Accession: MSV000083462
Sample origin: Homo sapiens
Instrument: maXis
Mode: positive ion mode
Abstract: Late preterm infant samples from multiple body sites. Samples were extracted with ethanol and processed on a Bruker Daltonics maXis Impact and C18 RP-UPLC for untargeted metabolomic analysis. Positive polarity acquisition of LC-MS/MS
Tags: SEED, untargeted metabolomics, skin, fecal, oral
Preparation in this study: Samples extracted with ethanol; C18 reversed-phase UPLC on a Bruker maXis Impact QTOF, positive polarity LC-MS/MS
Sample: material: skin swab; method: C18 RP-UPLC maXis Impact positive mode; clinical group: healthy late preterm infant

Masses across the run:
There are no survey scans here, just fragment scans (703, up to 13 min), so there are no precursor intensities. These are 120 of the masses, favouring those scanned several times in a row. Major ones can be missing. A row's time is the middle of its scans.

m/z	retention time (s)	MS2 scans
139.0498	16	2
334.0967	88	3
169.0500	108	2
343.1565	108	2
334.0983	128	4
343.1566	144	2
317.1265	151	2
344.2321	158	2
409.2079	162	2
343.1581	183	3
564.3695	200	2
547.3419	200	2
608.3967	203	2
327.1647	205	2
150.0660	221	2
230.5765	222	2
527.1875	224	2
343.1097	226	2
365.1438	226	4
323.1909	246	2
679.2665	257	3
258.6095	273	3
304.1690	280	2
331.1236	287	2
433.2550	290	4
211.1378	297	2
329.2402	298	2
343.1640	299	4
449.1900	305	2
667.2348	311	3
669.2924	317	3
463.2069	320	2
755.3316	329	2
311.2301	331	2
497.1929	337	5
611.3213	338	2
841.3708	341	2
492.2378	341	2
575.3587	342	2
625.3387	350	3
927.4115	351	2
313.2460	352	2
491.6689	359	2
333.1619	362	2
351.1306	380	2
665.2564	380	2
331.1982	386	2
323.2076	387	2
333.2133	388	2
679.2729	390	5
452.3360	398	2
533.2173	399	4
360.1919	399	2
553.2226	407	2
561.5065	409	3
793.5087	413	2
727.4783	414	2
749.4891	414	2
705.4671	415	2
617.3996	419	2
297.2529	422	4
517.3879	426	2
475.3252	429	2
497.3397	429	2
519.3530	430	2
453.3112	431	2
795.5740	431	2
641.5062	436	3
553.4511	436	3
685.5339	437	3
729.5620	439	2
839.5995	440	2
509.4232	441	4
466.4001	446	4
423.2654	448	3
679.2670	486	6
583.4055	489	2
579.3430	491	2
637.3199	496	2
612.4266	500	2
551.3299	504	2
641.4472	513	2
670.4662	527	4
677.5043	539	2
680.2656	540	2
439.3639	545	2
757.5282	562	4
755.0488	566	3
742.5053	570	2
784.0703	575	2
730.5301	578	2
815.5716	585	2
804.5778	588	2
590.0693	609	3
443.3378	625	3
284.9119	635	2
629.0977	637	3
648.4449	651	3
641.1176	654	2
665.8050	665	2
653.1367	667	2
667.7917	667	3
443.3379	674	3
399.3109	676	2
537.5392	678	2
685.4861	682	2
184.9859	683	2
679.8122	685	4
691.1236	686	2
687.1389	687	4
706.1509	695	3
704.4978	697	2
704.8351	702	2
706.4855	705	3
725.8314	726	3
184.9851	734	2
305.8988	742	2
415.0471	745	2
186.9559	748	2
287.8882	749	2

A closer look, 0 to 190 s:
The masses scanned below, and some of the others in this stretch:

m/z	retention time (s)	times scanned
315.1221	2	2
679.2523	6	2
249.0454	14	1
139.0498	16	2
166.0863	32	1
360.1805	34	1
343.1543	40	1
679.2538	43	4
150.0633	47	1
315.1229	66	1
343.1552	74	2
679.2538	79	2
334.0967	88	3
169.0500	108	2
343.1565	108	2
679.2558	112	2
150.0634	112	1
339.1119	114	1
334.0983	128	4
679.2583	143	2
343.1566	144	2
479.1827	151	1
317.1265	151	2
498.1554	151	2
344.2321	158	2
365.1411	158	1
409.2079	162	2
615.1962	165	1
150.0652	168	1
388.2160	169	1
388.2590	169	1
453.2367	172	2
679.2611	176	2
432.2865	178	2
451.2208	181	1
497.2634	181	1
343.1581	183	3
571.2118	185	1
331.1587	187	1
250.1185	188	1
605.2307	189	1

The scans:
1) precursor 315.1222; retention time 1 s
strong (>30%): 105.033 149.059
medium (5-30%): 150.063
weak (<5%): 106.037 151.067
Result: Likely Diethylene glycol dibenzoate, O=C(OCCOCCOC(=O)c1ccccc1)c1ccccc1 (C18H18O5, [M+H]+). A better scan would help confirm this.
Peak assignments: 149.059 C9H9O2+ (piece *CCOC(=O)c1ccccc1); 105.033 C7H5O+ benzoyl
Ranked candidates for C18H18O5 [M+H]+: Diethylene glycol dibenzoate, O=C(OCCOCCOC(=O)c1ccccc1)c1ccccc1 (0.83); something else (0.17)

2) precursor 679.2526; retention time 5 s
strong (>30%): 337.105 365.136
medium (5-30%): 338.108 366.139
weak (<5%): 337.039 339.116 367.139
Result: Formula candidates: C33H43O15+ 0.08. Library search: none.

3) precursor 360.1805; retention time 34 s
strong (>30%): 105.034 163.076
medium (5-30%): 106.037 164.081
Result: Tentatively Di(propylene glycol) dibenzoate, CC(COCC(C)OC(=O)c1ccccc1)OC(=O)c1ccccc1 (C20H22O5, [M+NH4]+). Class: Benzene and substituted derivatives.
Peak assignments: 163.076 C10H11O2+; 105.034 C7H5O+
Ranked candidates for C20H22O5 [M+NH4]+: Di(propylene glycol) dibenzoate, CC(COCC(C)OC(=O)c1ccccc1)OC(=O)c1ccccc1 (0.63); 2-(2-benzoyloxypropoxy)propyl benzoate, CC(COC(=O)c1ccccc1)OCC(C)OC(=O)c1ccccc1 (0.14); 2-(1-benzoyloxypropan-2-yloxy)propyl benzoate, CC(COC(=O)c1ccccc1)OC(C)COC(=O)c1ccccc1 (0.06); 3-(3-benzoyloxypropoxy)propyl benzoate, O=C(OCCCOCCCOC(=O)c1ccccc1)c1ccccc1 (0.04); something else (0.13)

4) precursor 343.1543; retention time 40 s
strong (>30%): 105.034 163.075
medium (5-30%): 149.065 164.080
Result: Tentatively Di(propylene glycol) dibenzoate, CC(COCC(C)OC(=O)c1ccccc1)OC(=O)c1ccccc1 (C20H22O5, [M+H]+).
Peak assignments: 163.075 C10H11O2+; 105.034 C7H5O+
Ranked candidates for C20H22O5 [M+H]+: Di(propylene glycol) dibenzoate, CC(COCC(C)OC(=O)c1ccccc1)OC(=O)c1ccccc1 (0.61); 2-(2-benzoyloxypropoxy)propyl benzoate, CC(COC(=O)c1ccccc1)OCC(C)OC(=O)c1ccccc1 (0.11); 3-(3-benzoyloxypropoxy)propyl benzoate, O=C(OCCCOCCCOC(=O)c1ccccc1)c1ccccc1 (0.10); 2-(1-benzoyloxypropan-2-yloxy)propyl benzoate, CC(COC(=O)c1ccccc1)OC(C)COC(=O)c1ccccc1 (0.09); something else (0.09)

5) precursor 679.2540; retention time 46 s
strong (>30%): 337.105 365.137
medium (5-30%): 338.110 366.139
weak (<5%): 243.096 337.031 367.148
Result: Formula candidates: C40H39O10+ 0.19. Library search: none.

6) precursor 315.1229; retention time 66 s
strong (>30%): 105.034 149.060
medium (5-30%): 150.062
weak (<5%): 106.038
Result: Tentatively Diethylene glycol dibenzoate, O=C(OCCOCCOC(=O)c1ccccc1)c1ccccc1 (C18H18O5, [M+H]+).
Peak assignments: 149.060 C9H9O2+; 105.034 C7H5O+
Ranked candidates for C18H18O5 [M+H]+: Diethylene glycol dibenzoate, O=C(OCCOCCOC(=O)c1ccccc1)c1ccccc1 (0.56); something else (0.44)

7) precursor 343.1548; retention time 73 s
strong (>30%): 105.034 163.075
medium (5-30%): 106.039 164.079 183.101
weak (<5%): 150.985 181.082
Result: Tentatively Di(propylene glycol) dibenzoate, CC(COCC(C)OC(=O)c1ccccc1)OC(=O)c1ccccc1 (C20H22O5, [M+H]+).
Peak assignments: 183.101 C10H15O3+; 163.075 C10H11O2+; 105.034 C7H5O+
Ranked candidates for C20H22O5 [M+H]+: Di(propylene glycol) dibenzoate, CC(COCC(C)OC(=O)c1ccccc1)OC(=O)c1ccccc1 (0.61); 2-(2-benzoyloxypropoxy)propyl benzoate, CC(COC(=O)c1ccccc1)OCC(C)OC(=O)c1ccccc1 (0.11); 3-(3-benzoyloxypropoxy)propyl benzoate, O=C(OCCCOCCCOC(=O)c1ccccc1)c1ccccc1 (0.10); 2-(1-benzoyloxypropan-2-yloxy)propyl benzoate, CC(COC(=O)c1ccccc1)OC(C)COC(=O)c1ccccc1 (0.09); something else (0.09)

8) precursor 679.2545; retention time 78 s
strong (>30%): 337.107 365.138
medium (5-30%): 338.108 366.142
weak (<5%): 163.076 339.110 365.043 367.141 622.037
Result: Formula candidates: C40H39O10+ 0.15. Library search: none.

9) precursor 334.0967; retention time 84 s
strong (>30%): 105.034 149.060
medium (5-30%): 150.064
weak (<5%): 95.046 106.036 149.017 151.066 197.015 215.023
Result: No formula scored well. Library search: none.

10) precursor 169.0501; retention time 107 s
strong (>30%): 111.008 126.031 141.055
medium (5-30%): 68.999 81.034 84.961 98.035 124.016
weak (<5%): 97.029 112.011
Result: Tentatively 2,6-Dimethoxyquinone, COC1=CC(=O)C=C(OC)C1=O (C8H8O4, [M+H]+). Class: Organooxygen compounds.
Peak assignments: 141.055 C7H9O3+ loss of CO; 111.008 C5H3O3+ loss of C3H6O; 81.034 C5H5O+ loss of C3H4O3; 68.999 C3HO2+
Ranked candidates for C8H8O4 [M+H]+: 2,6-Dimethoxyquinone, COC1=CC(=O)C=C(OC)C1=O (0.60); 2,5-Dimethoxy-1,4-benzoquinone, COC1=CC(=O)C(OC)=CC1=O (0.14); 4,5-dimethoxycyclohexa-3,5-diene-1,2-dione, COC1=CC(=O)C(=O)C=C1OC (0.05); 3,5-dimethoxycyclohexa-3,5-diene-1,2-dione, COC1=CC(=O)C(=O)C(OC)=C1 (0.04); something else (0.17)

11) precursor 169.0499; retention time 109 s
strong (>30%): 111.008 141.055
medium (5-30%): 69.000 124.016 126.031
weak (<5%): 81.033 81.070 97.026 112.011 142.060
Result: Tentatively 2,6-Dimethoxyquinone, COC1=CC(=O)C=C(OC)C1=O (C8H8O4, [M+H]+). Class: Organooxygen compounds.
Peak assignments: 141.055 C7H9O3+ loss of CO; 111.008 C5H3O3+ loss of C3H6O; 81.033 C5H5O+ loss of C3H4O3
Ranked candidates for C8H8O4 [M+H]+: 2,6-Dimethoxyquinone, COC1=CC(=O)C=C(OC)C1=O (0.60); 2,5-Dimethoxy-1,4-benzoquinone, COC1=CC(=O)C(OC)=CC1=O (0.14); 4,5-dimethoxycyclohexa-3,5-diene-1,2-dione, COC1=CC(=O)C(=O)C=C1OC (0.05); 3,5-dimethoxycyclohexa-3,5-diene-1,2-dione, COC1=CC(=O)C(=O)C(OC)=C1 (0.04); something else (0.17)

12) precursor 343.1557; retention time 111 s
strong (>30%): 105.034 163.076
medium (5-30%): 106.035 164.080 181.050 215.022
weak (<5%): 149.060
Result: Tentatively Di(propylene glycol) dibenzoate, CC(COCC(C)OC(=O)c1ccccc1)OC(=O)c1ccccc1 (C20H22O5, [M+H]+). Class: Benzene and substituted derivatives.
Peak assignments: 181.050 C9H9O4+; 163.076 C10H11O2+; 149.060 C9H9O2+; 105.034 C7H5O+
Ranked candidates for C20H22O5 [M+H]+: Di(propylene glycol) dibenzoate, CC(COCC(C)OC(=O)c1ccccc1)OC(=O)c1ccccc1 (0.60); 2-(2-benzoyloxypropoxy)propyl benzoate, CC(COC(=O)c1ccccc1)OCC(C)OC(=O)c1ccccc1 (0.11); 3-(3-benzoyloxypropoxy)propyl benzoate, O=C(OCCCOCCCOC(=O)c1ccccc1)c1ccccc1 (0.10); 2-(1-benzoyloxypropan-2-yloxy)propyl benzoate, CC(COC(=O)c1ccccc1)OC(C)COC(=O)c1ccccc1 (0.09); something else (0.10)

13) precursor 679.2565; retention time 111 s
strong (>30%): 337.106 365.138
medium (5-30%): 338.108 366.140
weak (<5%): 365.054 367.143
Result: Formula candidates: C33H43O15+ 0.26; C31H44NaO15+ 0.10. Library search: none.

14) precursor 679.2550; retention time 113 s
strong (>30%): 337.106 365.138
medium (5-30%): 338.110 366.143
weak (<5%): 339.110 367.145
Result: Formula candidates: C40H39O10+ 0.17. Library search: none.

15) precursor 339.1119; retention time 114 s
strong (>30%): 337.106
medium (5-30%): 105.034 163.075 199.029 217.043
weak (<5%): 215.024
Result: Tentatively Diethylene glycol dibenzoate, O=C(OCCOCCOC(=O)c1ccccc1)c1ccccc1 (C18H18O5, [M+Na]+). The selected precursor is its M+2 isotope peak.

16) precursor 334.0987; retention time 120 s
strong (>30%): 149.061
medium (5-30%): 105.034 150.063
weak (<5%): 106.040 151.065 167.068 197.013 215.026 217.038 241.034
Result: No formula scored well. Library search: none.

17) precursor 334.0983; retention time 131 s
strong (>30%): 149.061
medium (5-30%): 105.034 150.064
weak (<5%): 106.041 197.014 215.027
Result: No formula scored well. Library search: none.

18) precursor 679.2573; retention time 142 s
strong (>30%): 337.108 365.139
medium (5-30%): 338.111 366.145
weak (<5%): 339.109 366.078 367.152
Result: Formula candidates: C33H43O15+ 0.32; C28H43N2O17+ 0.08. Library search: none.

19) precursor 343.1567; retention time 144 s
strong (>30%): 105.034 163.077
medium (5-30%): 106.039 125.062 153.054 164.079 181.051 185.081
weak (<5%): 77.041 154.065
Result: Tentatively Di(propylene glycol) dibenzoate, CC(COCC(C)OC(=O)c1ccccc1)OC(=O)c1ccccc1 (C20H22O5, [M+H]+). Class: Benzene and substituted derivatives.
Peak assignments: 185.081 C9H13O4+; 181.051 C9H9O4+; 163.077 C10H11O2+; 153.054 C8H9O3+; 105.034 C7H5O+
Ranked candidates for C20H22O5 [M+H]+: Di(propylene glycol) dibenzoate, CC(COCC(C)OC(=O)c1ccccc1)OC(=O)c1ccccc1 (0.59); 2-(2-benzoyloxypropoxy)propyl benzoate, CC(COC(=O)c1ccccc1)OCC(C)OC(=O)c1ccccc1 (0.11); 3-(3-benzoyloxypropoxy)propyl benzoate, O=C(OCCCOCCCOC(=O)c1ccccc1)c1ccccc1 (0.10); 2-(1-benzoyloxypropan-2-yloxy)propyl benzoate, CC(COC(=O)c1ccccc1)OC(C)COC(=O)c1ccccc1 (0.09); something else (0.11)

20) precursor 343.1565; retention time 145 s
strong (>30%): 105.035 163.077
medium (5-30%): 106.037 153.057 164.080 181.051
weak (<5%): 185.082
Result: Tentatively Di(propylene glycol) dibenzoate, CC(COCC(C)OC(=O)c1ccccc1)OC(=O)c1ccccc1 (C20H22O5, [M+H]+). Class: Benzene and substituted derivatives.
Peak assignments: 181.051 C9H9O4+; 163.077 C10H11O2+; 153.057 C8H9O3+; 105.035 C7H5O+
Ranked candidates for C20H22O5 [M+H]+: Di(propylene glycol) dibenzoate, CC(COCC(C)OC(=O)c1ccccc1)OC(=O)c1ccccc1 (0.60); 2-(2-benzoyloxypropoxy)propyl benzoate, CC(COC(=O)c1ccccc1)OCC(C)OC(=O)c1ccccc1 (0.11); 3-(3-benzoyloxypropoxy)propyl benzoate, O=C(OCCCOCCCOC(=O)c1ccccc1)c1ccccc1 (0.10); 2-(1-benzoyloxypropan-2-yloxy)propyl benzoate, CC(COC(=O)c1ccccc1)OC(C)COC(=O)c1ccccc1 (0.09); something else (0.10)

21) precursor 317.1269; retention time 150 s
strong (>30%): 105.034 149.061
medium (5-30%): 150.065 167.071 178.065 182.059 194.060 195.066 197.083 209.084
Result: Likely Diethylene glycol dibenzoate, O=C(OCCOCCOC(=O)c1ccccc1)c1ccccc1 (C18H18O5, [M+H]+). The selected precursor is its M+2 isotope peak.

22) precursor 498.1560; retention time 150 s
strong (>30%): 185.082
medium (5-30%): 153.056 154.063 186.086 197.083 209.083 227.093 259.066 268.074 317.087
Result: Tentative composition C19H29N3NaO9S+. Another ion of the same compound would help confirm this.
Peak assignments: 185.082 C9H13O4+; 153.056 C8H9O3+

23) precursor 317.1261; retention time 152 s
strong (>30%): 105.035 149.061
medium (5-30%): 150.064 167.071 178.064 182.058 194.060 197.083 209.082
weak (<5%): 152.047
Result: Tentatively Diethylene glycol dibenzoate, O=C(OCCOCCOC(=O)c1ccccc1)c1ccccc1 (C18H18O5, [M+H]+). The selected precursor is its M+2 isotope peak.

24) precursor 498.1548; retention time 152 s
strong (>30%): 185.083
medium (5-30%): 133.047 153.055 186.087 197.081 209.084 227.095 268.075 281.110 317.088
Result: Tentative composition C19H29N3NaO9S+. Another ion of the same compound would help confirm this.
Peak assignments: 227.095 C8H19O5S+; 209.084 C8H17O4S+; 185.083 C9H13O4+; 153.055 C8H9O3+

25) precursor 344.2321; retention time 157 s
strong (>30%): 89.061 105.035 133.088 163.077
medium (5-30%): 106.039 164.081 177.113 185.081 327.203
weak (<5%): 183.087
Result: Likely heptaethylene glycol, OCCOCCOCCOCCOCCOCCOCCO (C14H30O8, [M+NH4]+). Class: Organooxygen compounds.
Peak assignments: 327.203 C14H31O8+ loss of NH3; 185.081 C9H13O4+; 183.087 C6H15O6+; 177.113 C8H17O4+ (piece *CCOCCOCCOCCO); 163.077 C10H11O2+; 133.088 C6H13O3+ (piece *CCOCCOCCO); 105.035 C7H5O+; 89.061 C4H9O2+ (piece *CCOCCO)
Ranked candidates for C14H30O8 [M+NH4]+: heptaethylene glycol, OCCOCCOCCOCCOCCOCCOCCO (0.88); something else (0.12)

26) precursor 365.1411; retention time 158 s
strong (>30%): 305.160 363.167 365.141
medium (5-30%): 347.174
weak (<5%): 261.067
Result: Tentative composition C20H22NaO5+. Another ion of the same compound would help confirm this. Much of the strong signal is not assigned to this ion.

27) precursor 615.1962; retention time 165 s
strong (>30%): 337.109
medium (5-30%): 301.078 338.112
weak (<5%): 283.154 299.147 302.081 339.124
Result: Formula candidates: C27H35O16+ 0.29. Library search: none.

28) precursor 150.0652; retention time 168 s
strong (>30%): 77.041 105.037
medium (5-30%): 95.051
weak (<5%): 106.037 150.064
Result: Tentative composition C7H8N3O+. A better scan would help confirm this. Much of the strong signal is not assigned to this ion.

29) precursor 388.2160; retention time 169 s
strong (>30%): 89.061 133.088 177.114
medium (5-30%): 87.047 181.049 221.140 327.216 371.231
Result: Fragments with one fitting formula: 89.061 C4H9O2+. Formula candidates: C19H34NO5S+ 0.38. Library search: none.

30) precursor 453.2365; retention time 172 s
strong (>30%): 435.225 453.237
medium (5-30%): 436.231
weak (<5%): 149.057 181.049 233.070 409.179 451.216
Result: Ion C19H34N4NaO7+, likely [M+Na]+ of C19H34N4O7; structure open. Another ion of the same compound would help confirm this.
Peak assignments: 453.237 C19H34N4NaO7+ precursor; 435.225 C19H32N4NaO6+ loss of H2O

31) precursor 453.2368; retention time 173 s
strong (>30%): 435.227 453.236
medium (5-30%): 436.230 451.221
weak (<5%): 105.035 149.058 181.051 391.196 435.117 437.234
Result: Ion C19H34N4NaO7+, likely [M+Na]+ of C19H34N4O7; structure open. Another ion of the same compound would help confirm this.
Peak assignments: 453.236 C19H34N4NaO7+ precursor; 435.227 C19H32N4NaO6+ loss of H2O

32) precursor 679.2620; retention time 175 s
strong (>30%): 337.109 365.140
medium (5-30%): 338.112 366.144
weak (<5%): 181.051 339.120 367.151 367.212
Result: Formula candidates: C33H43O15+ 0.44. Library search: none.

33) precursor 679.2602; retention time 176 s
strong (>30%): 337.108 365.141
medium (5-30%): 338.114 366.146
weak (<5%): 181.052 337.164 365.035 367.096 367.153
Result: Formula candidates: C33H43O15+ 0.47. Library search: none.

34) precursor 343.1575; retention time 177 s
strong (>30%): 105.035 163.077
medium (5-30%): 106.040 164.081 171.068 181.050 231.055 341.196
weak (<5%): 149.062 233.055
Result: Tentatively Di(propylene glycol) dibenzoate, CC(COCC(C)OC(=O)c1ccccc1)OC(=O)c1ccccc1 (C20H22O5, [M+H]+). Class: Benzene and substituted derivatives.
Peak assignments: 181.050 C9H9O4+; 163.077 C10H11O2+; 105.035 C7H5O+
Ranked candidates for C20H22O5 [M+H]+: Di(propylene glycol) dibenzoate, CC(COCC(C)OC(=O)c1ccccc1)OC(=O)c1ccccc1 (0.60); 2-(2-benzoyloxypropoxy)propyl benzoate, CC(COC(=O)c1ccccc1)OCC(C)OC(=O)c1ccccc1 (0.11); 3-(3-benzoyloxypropoxy)propyl benzoate, O=C(OCCCOCCCOC(=O)c1ccccc1)c1ccccc1 (0.10); 2-(1-benzoyloxypropan-2-yloxy)propyl benzoate, CC(COC(=O)c1ccccc1)OC(C)COC(=O)c1ccccc1 (0.09); something else (0.10)

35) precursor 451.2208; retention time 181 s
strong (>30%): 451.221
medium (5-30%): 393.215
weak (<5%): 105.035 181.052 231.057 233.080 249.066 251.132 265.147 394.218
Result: Tentative composition C24H32N2NaO5+.
Peak assignments: 451.221 C24H32N2NaO5+ precursor; 249.066 C13H10N2NaO2+; 105.035 C7H5O+
Ranked candidates for C24H32N2O5 [M+Na]+: Bedoradrine, CN(C)C(=O)COc1ccc2c(c1)CC(NCC(O)c1ccc(O)c(CCO)c1)CC2 (0.10); something else (0.90)

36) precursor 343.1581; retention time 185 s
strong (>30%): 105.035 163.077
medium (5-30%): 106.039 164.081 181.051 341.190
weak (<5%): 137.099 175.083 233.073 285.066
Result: Tentatively Di(propylene glycol) dibenzoate, CC(COCC(C)OC(=O)c1ccccc1)OC(=O)c1ccccc1 (C20H22O5, [M+H]+). Class: Benzene and substituted derivatives.
Peak assignments: 181.051 C9H9O4+; 163.077 C10H11O2+; 105.035 C7H5O+
Ranked candidates for C20H22O5 [M+H]+: Di(propylene glycol) dibenzoate, CC(COCC(C)OC(=O)c1ccccc1)OC(=O)c1ccccc1 (0.59); 2-(2-benzoyloxypropoxy)propyl benzoate, CC(COC(=O)c1ccccc1)OCC(C)OC(=O)c1ccccc1 (0.11); 3-(3-benzoyloxypropoxy)propyl benzoate, O=C(OCCCOCCCOC(=O)c1ccccc1)c1ccccc1 (0.10); 2-(1-benzoyloxypropan-2-yloxy)propyl benzoate, CC(COC(=O)c1ccccc1)OC(C)COC(=O)c1ccccc1 (0.09); something else (0.11)

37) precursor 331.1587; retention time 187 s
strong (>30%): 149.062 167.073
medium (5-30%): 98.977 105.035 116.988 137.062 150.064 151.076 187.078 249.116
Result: Tentative composition C19H23O5+. Another ion of the same compound would help confirm this.
Peak assignments: 187.078 C12H11O2+; 151.076 C9H11O2+; 149.062 C9H9O2+; 105.035 C7H5O+

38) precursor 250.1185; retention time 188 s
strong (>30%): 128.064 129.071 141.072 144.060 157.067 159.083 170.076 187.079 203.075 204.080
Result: Tentative composition C14H17O4+. The selected precursor is its M+1 isotope peak.

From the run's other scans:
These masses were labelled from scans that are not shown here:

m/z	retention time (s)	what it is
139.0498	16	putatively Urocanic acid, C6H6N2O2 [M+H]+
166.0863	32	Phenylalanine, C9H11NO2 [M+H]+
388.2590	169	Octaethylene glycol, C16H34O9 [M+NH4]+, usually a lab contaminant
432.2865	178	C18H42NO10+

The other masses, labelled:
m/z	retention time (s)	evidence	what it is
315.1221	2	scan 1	likely Diethylene glycol dibenzoate, C18H18O5 [M+H]+, usually a lab contaminant
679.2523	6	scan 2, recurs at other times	unassigned (perhaps background, or a peak's tail)
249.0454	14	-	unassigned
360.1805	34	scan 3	tentatively Di(propylene glycol) dibenzoate, C20H22O5 [M+NH4]+, usually a lab contaminant
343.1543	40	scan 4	tentatively Di(propylene glycol) dibenzoate, C20H22O5 [M+H]+, usually a lab contaminant
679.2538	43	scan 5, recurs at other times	unassigned (perhaps background, or a peak's tail)
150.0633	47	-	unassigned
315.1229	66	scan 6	tentatively Diethylene glycol dibenzoate, C18H18O5 [M+H]+, usually a lab contaminant
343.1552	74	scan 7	tentatively Di(propylene glycol) dibenzoate, C20H22O5 [M+H]+, usually a lab contaminant
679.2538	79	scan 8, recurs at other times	unassigned (perhaps background, or a peak's tail)
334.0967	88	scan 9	unassigned
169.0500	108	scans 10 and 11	tentatively 2,6-Dimethoxyquinone, C8H8O4 [M+H]+
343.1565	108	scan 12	tentatively Di(propylene glycol) dibenzoate, C20H22O5 [M+H]+, usually a lab contaminant
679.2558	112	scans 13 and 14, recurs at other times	unassigned (perhaps background, or a peak's tail)
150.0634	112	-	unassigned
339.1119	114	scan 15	perhaps an isotope peak of C18H18NaO5+
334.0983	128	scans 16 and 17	unassigned
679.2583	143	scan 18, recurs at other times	unassigned (perhaps background, or a peak's tail)
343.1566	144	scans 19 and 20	tentatively Di(propylene glycol) dibenzoate, C20H22O5 [M+H]+, usually a lab contaminant
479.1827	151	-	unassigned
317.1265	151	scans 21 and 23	perhaps an isotope peak of C18H19O5+
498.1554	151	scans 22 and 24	tentatively C19H29N3NaO9S+
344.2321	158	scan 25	likely heptaethylene glycol, C14H30O8 [M+NH4]+, usually a lab contaminant
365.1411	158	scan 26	tentatively C20H22NaO5+ (the spectrum may be mixed)
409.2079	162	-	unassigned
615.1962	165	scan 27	unassigned
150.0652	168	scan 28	tentatively C7H8N3O+ (the spectrum may be mixed)
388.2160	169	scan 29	unassigned
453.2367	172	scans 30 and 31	probably C19H34N4O7 [M+Na]+
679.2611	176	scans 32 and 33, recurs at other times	unassigned (perhaps background, or a peak's tail)
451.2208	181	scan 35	tentatively C24H32N2NaO5+
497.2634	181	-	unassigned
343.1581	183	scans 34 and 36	tentatively Di(propylene glycol) dibenzoate, C20H22O5 [M+H]+, usually a lab contaminant
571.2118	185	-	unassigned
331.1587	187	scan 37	tentatively C19H23O5+
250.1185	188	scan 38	perhaps an isotope peak of C14H17O4+
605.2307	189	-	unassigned